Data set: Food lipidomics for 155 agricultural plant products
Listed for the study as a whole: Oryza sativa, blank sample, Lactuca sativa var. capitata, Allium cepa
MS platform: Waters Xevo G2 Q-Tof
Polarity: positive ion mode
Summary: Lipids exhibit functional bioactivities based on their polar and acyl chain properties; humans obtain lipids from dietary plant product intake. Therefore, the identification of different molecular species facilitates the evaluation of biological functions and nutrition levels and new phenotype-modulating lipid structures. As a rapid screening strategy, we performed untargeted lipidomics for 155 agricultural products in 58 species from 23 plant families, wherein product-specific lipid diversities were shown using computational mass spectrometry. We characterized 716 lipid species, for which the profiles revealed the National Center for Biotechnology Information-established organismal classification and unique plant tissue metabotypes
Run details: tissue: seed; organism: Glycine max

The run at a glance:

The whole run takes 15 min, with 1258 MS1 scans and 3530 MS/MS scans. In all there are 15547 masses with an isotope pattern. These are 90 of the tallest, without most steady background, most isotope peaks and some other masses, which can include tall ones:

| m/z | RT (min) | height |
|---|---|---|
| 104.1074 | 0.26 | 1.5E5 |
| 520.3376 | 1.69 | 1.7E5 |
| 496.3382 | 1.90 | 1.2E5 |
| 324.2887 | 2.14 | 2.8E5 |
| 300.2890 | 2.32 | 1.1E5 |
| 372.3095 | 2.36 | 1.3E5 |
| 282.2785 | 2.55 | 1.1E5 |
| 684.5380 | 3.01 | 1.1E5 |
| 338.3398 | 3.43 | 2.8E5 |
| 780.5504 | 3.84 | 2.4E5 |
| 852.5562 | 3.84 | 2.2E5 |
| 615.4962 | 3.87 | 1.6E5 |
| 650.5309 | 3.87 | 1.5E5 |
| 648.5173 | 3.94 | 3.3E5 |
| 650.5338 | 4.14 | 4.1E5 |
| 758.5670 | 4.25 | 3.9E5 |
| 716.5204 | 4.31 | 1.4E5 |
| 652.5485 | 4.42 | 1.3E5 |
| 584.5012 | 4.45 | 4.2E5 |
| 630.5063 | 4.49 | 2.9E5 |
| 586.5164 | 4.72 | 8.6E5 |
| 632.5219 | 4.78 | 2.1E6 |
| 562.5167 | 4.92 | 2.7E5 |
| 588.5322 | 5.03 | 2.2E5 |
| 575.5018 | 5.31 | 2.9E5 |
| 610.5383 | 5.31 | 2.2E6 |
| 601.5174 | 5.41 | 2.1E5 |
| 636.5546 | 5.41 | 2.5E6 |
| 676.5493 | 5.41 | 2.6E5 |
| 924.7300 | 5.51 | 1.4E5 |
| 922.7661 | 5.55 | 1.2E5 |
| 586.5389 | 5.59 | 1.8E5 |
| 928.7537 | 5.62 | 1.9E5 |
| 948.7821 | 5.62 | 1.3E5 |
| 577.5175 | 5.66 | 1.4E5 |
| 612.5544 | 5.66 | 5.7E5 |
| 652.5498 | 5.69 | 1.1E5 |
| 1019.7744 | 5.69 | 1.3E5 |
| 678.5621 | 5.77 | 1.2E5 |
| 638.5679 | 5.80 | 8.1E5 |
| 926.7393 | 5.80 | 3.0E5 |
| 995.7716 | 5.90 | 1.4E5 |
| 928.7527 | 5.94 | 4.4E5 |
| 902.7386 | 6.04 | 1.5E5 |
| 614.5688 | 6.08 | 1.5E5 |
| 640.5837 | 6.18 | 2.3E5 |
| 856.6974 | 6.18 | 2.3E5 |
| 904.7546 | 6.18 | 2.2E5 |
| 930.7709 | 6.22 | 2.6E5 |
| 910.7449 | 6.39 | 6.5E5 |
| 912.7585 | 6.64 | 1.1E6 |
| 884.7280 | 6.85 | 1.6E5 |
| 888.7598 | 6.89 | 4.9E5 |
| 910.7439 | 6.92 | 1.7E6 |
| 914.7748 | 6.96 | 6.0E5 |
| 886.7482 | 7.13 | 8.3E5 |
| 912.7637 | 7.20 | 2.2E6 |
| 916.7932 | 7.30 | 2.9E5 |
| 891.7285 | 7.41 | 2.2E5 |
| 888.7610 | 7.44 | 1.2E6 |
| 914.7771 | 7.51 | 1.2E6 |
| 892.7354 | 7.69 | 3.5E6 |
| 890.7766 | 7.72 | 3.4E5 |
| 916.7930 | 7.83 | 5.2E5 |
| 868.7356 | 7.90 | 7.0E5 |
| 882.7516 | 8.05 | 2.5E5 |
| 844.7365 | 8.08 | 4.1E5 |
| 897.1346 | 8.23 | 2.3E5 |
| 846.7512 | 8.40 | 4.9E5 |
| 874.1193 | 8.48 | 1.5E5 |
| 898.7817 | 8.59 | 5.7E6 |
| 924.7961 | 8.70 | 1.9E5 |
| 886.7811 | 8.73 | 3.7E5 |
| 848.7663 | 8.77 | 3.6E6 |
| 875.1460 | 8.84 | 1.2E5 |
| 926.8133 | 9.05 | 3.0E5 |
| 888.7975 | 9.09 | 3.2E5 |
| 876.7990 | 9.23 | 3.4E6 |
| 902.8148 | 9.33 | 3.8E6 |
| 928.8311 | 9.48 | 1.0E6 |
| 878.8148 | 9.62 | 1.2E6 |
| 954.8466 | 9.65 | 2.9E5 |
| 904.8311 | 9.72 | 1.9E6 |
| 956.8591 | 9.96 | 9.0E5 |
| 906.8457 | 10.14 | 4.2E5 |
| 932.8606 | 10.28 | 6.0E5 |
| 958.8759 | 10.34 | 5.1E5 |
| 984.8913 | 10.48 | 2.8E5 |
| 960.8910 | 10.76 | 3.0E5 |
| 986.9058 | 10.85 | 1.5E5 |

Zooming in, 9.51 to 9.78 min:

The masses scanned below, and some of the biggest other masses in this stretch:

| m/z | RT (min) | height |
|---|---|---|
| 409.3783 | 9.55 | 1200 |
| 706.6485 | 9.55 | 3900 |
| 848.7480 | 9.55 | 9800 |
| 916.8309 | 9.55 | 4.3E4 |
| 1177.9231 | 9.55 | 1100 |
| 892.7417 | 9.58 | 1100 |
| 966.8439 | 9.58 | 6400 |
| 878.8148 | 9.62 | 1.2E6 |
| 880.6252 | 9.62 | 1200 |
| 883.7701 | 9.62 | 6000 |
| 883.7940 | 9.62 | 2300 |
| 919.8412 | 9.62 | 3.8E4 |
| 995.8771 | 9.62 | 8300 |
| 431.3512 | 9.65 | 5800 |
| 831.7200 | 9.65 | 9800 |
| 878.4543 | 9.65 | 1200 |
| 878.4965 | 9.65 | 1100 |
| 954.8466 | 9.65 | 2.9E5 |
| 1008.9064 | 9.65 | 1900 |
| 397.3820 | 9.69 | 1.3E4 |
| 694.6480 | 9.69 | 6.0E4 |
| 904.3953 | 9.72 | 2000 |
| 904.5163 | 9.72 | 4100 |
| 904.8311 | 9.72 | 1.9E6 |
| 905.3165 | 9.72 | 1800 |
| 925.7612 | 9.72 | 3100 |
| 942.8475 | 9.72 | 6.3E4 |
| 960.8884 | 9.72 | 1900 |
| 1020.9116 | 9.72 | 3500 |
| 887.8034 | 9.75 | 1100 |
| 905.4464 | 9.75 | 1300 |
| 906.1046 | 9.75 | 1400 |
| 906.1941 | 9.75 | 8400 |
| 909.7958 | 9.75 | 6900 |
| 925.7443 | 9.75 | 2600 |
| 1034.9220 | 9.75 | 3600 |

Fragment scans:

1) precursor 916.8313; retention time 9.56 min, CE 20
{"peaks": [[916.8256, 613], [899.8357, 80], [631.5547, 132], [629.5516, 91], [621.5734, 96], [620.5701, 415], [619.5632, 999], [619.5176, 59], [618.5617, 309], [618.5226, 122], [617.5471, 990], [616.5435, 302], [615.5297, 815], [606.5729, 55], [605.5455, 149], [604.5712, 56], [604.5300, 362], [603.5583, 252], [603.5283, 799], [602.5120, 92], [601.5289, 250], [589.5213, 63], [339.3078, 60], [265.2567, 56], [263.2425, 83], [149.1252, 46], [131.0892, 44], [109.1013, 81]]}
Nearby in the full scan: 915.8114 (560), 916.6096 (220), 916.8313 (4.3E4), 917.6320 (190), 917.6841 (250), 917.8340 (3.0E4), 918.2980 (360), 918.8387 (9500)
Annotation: Level 4: C58H110NO6+.
Peaks: 109.1013 C8H13+; 589.5213 C38H69O4+; 602.5120 C38H68NO4+; 616.5435 C40H72O4+•; 617.5471 C40H73O4+; 618.5226 C39H70O5+•; 618.5617 C40H74O4+•; 619.5632 C40H75O4+; 629.5516 C41H73O4+; 631.5547 C40H73NO4+•; 916.8256 precursor

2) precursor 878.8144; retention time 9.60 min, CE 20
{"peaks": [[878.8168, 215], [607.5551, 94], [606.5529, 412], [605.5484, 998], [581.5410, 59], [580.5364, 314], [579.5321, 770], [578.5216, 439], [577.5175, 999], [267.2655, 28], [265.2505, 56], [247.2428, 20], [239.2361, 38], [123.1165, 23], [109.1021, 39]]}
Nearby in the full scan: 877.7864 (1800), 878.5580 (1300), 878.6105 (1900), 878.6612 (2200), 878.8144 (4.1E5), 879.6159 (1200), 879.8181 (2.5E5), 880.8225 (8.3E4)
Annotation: triacylglycerol; TG 52:1; C55H104O6; [M+NH4]+.
Peaks: 577.5175 C37H69O4+; 579.5321 C37H71O4+; 605.5484 C39H73O4+; 878.8168 precursor

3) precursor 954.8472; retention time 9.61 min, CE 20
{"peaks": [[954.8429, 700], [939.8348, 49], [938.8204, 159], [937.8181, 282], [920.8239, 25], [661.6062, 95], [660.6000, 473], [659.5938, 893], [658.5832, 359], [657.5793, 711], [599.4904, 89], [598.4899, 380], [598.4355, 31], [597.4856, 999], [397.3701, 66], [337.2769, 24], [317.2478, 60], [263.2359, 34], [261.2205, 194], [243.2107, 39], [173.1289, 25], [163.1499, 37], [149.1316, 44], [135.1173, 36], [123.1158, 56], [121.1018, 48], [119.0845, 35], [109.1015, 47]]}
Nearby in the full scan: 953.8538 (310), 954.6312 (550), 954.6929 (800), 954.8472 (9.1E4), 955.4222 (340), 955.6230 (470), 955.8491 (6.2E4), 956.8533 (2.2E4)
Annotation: [M+NH4]+ of TG 58:5, C61H108O6 (rule-based lipid annotation).
Peaks: 109.1015 C8H13+; 149.1316 C11H17+; 261.2205 C18H29O+; 317.2478 C21H33O2+; 597.4856 C39H65O4+; 657.5793 C43H77O4+; 659.5938 C43H79O4+; 937.8181 C61H109O6+ (loss of NH3); 938.8204 C60H108NO6+ (loss of CH4); 954.8429 precursor

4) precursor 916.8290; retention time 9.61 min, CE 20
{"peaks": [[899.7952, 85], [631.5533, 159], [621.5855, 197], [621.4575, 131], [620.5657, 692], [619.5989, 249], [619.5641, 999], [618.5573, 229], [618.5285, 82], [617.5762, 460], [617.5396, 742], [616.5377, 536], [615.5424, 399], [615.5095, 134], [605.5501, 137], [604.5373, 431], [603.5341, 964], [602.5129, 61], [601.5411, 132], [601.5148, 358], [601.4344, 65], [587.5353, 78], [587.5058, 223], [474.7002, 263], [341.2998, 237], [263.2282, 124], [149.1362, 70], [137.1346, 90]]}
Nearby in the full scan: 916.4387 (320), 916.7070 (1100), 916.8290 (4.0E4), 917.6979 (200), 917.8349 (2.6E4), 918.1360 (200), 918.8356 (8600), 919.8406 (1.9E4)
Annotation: The ion is C58H110NO6+. Confidence 0.98. Likely class: Glycerolipids.
Peaks: 587.5058 C38H67O4+; 601.5411 C36H73O6+; 602.5129 C38H68NO4+; 603.5341 C39H71O4+; 605.5501 C39H73O4+; 617.5396 C39H71NO4+•; 617.5762 C40H75NO3+•; 618.5573 C40H74O4+•; 619.5641 C40H75O4+; 619.5989 C41H79O3+; 621.5855 C40H77O4+; 631.5533 C40H73NO4+•

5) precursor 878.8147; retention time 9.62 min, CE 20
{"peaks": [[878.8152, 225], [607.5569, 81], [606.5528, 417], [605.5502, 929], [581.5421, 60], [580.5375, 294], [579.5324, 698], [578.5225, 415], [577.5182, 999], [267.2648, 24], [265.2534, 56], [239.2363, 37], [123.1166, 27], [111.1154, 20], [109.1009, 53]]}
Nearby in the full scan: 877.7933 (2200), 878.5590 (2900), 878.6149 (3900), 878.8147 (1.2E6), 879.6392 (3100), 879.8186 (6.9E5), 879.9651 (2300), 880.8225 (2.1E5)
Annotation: triacylglycerol; TG 52:1; C55H104O6; [M+NH4]+. Only the total of carbons and double bonds is known.
Peaks: 109.1009 C8H13+; 265.2534 C18H33O+; 577.5182 C37H69O4+; 579.5324 C37H71O4+; 605.5502 C39H73O4+; 878.8152 precursor

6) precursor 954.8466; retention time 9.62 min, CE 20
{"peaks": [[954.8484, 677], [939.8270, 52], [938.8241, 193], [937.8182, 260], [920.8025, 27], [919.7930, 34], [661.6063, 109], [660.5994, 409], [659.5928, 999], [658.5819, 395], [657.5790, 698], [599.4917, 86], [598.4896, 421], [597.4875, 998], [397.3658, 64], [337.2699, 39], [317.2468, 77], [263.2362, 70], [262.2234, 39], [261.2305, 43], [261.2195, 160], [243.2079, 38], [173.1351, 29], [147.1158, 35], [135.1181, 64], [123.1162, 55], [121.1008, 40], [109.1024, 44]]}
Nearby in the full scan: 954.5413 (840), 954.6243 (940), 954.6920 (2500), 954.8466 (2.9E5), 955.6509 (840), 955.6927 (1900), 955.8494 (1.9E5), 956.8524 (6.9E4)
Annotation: Lipid: TG 58:5 (C61H108O6, [M+NH4]+). Sum composition; the individual chains are not resolved.
Peaks: 263.2362 C18H31O+; 317.2468 C21H33O2+; 397.3658 C25H49O3+; 597.4875 C39H65O4+; 657.5790 C43H77O4+; 937.8182 C61H109O6+ (loss of NH3); 938.8241 C61H110O6+•; 954.8484 precursor

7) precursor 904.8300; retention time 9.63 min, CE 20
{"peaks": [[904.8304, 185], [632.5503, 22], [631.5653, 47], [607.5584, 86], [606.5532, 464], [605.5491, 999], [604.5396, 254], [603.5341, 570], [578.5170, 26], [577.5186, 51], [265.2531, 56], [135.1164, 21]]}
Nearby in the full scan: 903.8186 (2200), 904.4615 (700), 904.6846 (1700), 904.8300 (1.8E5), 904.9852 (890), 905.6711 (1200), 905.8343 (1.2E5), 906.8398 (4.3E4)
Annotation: Level 3: TG 54:2 | C57H106O6 | [M+NH4]+.
Peaks: 265.2531 C18H33O+; 577.5186 C37H69O4+; 603.5341 C39H71O4+; 605.5491 C39H73O4+; 631.5653 C41H75O4+; 904.8304 precursor

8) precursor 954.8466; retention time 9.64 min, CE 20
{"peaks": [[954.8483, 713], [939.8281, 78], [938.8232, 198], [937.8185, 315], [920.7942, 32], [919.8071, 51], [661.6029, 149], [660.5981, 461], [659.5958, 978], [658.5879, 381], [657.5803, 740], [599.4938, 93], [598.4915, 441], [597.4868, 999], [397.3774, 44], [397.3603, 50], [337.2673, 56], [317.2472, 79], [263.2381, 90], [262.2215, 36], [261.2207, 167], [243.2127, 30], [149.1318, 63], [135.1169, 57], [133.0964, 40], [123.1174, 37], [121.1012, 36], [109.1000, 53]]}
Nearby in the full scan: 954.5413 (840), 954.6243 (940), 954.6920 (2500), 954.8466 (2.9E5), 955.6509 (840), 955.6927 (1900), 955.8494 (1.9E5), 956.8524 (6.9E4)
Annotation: triacylglycerol; TG 58:5; C61H108O6; [M+NH4]+. Only the total of carbons and double bonds is known.
Peaks: 149.1318 C11H17+; 261.2207 C18H29O+; 263.2381 C18H31O+; 317.2472 C21H33O2+; 597.4868 C39H65O4+; 657.5803 C43H77O4+; 658.5879 C43H78O4+•; 659.5958 C43H79O4+; 919.8071 C61H107O5+ (loss of H2O + NH3); 937.8185 C61H109O6+ (loss of NH3); 954.8483 precursor

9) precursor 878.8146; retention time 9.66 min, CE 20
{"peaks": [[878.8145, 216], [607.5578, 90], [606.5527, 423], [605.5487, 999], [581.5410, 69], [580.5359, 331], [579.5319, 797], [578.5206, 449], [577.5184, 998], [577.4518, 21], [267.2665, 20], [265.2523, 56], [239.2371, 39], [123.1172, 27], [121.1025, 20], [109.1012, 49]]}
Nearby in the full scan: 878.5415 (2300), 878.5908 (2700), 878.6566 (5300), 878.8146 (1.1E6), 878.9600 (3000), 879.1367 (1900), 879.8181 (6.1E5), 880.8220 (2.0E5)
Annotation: triacylglycerol; TG 52:1; C55H104O6; [M+NH4]+.
Peaks: 109.1012 C8H13+; 265.2523 C18H33O+; 577.5184 C37H69O4+; 579.5319 C37H71O4+; 605.5487 C39H73O4+; 878.8145 precursor

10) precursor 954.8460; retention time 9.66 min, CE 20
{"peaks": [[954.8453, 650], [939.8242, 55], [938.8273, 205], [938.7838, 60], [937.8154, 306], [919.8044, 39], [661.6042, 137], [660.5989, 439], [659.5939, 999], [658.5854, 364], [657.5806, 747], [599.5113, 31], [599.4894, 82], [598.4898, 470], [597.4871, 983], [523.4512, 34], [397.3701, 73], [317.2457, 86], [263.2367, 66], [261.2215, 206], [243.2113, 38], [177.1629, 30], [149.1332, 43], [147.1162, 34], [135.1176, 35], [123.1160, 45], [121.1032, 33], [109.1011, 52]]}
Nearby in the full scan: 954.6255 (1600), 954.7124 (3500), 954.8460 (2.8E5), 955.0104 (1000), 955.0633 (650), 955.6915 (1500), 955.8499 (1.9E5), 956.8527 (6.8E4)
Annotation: Level 3: TG 58:5 | C61H108O6 | [M+NH4]+. Only the total of carbons and double bonds is known.
Peaks: 109.1011 C8H13+; 149.1332 C11H17+; 261.2215 C18H29O+; 263.2367 C18H31O+; 317.2457 C21H33O2+; 597.4871 C39H65O4+; 657.5806 C43H77O4+; 659.5939 C43H79O4+; 938.8273 C61H110O6+•; 954.8453 precursor

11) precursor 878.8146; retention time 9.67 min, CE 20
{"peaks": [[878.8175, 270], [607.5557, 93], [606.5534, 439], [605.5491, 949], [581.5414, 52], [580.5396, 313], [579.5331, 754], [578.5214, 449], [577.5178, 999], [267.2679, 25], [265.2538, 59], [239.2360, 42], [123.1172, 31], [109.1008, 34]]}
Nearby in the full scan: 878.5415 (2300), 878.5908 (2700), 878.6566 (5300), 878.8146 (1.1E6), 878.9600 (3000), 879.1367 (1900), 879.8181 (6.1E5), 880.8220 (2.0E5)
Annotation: Level 3: TG 52:1 | C55H104O6 | [M+NH4]+. Sum composition; the individual chains are not resolved.
Peaks: 239.2360 C16H31O+; 265.2538 C18H33O+; 577.5178 C37H69O4+; 579.5331 C37H71O4+; 605.5491 C39H73O4+; 878.8175 precursor

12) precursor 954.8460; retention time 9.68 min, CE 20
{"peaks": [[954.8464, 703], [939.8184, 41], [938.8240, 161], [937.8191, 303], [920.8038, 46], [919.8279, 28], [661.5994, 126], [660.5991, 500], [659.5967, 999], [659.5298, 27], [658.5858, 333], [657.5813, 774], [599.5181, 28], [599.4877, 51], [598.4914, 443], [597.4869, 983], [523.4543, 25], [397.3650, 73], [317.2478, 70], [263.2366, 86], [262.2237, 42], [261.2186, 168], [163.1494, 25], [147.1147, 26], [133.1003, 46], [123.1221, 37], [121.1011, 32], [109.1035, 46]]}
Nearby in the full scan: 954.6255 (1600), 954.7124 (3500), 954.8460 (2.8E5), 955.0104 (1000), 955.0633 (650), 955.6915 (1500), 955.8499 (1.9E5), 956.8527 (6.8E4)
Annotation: triacylglycerol; TG 58:5; C61H108O6; [M+NH4]+.
Peaks: 133.1003 C10H13+; 263.2366 C18H31O+; 317.2478 C21H33O2+; 597.4869 C39H65O4+; 657.5813 C43H77O4+; 659.5967 C43H79O4+; 920.8038 C60H106NO5+; 937.8191 C61H109O6+ (loss of NH3); 938.8240 C61H110O6+•; 954.8464 precursor

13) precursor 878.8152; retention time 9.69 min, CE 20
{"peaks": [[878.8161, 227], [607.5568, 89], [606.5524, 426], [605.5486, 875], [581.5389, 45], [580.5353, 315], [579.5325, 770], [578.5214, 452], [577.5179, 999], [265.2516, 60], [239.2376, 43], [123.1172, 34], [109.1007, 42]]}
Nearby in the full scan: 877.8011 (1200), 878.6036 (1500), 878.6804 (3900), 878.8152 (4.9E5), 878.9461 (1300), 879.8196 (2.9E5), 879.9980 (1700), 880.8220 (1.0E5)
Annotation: [M+NH4]+ of TG 52:1, C55H104O6 (rule-based lipid annotation). Only the total of carbons and double bonds is known.
Peaks: 109.1007 C8H13+; 239.2376 C16H31O+; 265.2516 C18H33O+; 577.5179 C37H69O4+; 579.5325 C37H71O4+; 605.5486 C39H73O4+; 878.8161 precursor

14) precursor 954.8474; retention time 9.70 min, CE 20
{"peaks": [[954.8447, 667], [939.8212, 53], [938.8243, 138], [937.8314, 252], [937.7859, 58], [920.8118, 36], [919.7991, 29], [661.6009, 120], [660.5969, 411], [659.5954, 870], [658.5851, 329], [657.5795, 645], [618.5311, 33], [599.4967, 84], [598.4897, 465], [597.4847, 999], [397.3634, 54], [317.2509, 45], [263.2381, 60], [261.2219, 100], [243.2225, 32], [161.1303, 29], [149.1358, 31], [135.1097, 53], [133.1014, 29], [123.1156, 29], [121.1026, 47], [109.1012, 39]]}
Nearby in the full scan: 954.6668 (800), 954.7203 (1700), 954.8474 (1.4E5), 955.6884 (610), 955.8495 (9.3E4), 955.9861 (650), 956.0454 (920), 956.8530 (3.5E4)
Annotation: triacylglycerol; TG 58:5; C61H108O6; [M+NH4]+. Sum composition; the individual chains are not resolved.
Peaks: 261.2219 C18H29O+; 263.2381 C18H31O+; 597.4847 C39H65O4+; 657.5795 C43H77O4+; 659.5954 C43H79O4+; 938.8243 C61H110O6+•; 954.8447 precursor

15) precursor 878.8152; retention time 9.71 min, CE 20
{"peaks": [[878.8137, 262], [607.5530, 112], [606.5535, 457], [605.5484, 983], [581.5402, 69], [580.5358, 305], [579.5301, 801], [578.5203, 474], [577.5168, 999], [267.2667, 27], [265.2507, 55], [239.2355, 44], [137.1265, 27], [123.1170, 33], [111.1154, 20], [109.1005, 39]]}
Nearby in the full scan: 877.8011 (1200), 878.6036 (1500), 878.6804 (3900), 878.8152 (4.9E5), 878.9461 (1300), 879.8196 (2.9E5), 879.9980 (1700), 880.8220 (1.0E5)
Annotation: Level 3: TG 52:1 | C55H104O6 | [M+NH4]+. Sum composition; the individual chains are not resolved.
Peaks: 239.2355 C16H31O+; 577.5168 C37H69O4+; 605.5484 C39H73O4+; 878.8137 precursor

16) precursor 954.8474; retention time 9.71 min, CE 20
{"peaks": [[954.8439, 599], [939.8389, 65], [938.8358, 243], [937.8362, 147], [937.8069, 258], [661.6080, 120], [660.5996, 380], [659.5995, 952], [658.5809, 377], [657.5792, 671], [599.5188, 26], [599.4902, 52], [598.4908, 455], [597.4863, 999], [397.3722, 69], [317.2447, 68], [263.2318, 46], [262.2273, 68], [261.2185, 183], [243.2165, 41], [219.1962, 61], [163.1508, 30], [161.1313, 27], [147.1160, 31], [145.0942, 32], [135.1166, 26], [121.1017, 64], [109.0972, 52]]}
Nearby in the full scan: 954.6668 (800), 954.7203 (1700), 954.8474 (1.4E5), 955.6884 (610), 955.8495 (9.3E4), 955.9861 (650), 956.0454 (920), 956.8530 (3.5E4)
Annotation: The ion is C61H112NO6+. Confidence 1.00. Likely class: Glycerolipids.
Peaks: 219.1962 C12H27O3+; 597.4863 C39H65O4+; 657.5792 C43H77O4+; 658.5809 C42H76NO4+; 659.5995 C43H79O4+; 954.8439 precursor

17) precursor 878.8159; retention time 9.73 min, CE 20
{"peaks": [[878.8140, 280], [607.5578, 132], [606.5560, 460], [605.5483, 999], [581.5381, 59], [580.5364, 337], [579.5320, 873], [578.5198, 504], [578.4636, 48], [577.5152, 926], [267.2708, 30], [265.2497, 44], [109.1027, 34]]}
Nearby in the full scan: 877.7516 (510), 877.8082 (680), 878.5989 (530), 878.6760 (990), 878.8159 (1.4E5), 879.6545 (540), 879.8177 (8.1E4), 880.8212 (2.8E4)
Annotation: Lipid: TG 52:1 (C55H104O6, [M+NH4]+).
Peaks: 579.5320 C37H71O4+; 605.5483 C39H73O4+; 878.8140 precursor

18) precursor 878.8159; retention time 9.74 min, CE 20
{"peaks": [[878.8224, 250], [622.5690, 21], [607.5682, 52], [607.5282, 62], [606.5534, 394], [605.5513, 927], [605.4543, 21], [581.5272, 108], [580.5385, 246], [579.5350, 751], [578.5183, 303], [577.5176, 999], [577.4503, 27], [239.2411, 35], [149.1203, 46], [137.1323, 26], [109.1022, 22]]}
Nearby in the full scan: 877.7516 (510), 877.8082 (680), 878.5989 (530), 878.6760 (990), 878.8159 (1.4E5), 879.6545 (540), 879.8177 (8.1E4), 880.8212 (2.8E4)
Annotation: [M+NH4]+ of TG 52:1, C55H104O6 (rule-based lipid annotation).
Peaks: 577.5176 C37H69O4+; 579.5350 C37H71O4+; 605.5513 C39H73O4+; 607.5282 C38H71O5+; 607.5682 C39H75O4+; 878.8224 precursor

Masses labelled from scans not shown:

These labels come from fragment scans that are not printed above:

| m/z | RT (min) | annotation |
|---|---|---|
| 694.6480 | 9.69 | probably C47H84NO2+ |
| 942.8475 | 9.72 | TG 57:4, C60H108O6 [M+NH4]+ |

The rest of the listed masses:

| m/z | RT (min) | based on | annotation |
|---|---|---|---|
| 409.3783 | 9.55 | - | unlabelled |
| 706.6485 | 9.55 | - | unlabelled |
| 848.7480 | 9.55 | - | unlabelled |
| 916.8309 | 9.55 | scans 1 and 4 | C58H110NO6+ |
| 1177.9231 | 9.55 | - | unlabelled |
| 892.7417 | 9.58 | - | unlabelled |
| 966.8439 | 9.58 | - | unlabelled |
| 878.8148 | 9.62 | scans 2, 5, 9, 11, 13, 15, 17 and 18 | TG 52:1, C55H104O6 [M+NH4]+ |
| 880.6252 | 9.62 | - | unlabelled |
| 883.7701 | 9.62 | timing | probably [M+Na]+ of the molecule that gives 878.8148 (TG 52:1) |
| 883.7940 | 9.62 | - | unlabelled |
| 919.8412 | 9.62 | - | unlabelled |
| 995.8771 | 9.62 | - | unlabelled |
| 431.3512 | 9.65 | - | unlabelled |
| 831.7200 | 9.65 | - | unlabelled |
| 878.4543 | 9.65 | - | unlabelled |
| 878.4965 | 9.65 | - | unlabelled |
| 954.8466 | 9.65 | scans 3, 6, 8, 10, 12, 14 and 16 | TG 58:5, C61H108O6 [M+NH4]+ |
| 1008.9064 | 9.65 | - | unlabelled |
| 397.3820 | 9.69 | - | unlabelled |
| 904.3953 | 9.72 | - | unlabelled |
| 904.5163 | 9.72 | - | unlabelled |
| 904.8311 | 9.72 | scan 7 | TG 54:2, C57H106O6 [M+NH4]+ |
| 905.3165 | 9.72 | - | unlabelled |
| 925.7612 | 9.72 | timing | probably [M+K]+ of the molecule that gives 904.8311 (TG 54:2) |
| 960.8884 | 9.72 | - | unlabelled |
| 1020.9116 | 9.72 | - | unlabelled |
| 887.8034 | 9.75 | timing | probably [M+H]+ of the molecule that gives 904.8311 (TG 54:2) |
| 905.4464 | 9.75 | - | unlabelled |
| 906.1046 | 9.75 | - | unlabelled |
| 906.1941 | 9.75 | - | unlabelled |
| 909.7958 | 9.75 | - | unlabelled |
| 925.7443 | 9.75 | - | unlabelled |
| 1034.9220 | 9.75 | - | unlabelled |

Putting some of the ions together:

- At 9.62 min, 2 masses probably come from one molecule, TG 52:1 (C55H104O6): 878.8148 [M+NH4]+ and 883.7701 [M+Na]+.
- At 9.72 min, 3 masses probably come from one molecule, TG 54:2 (C57H106O6): 904.8311 [M+NH4]+, 887.8034 [M+H]+ and 925.7612 [M+K]+.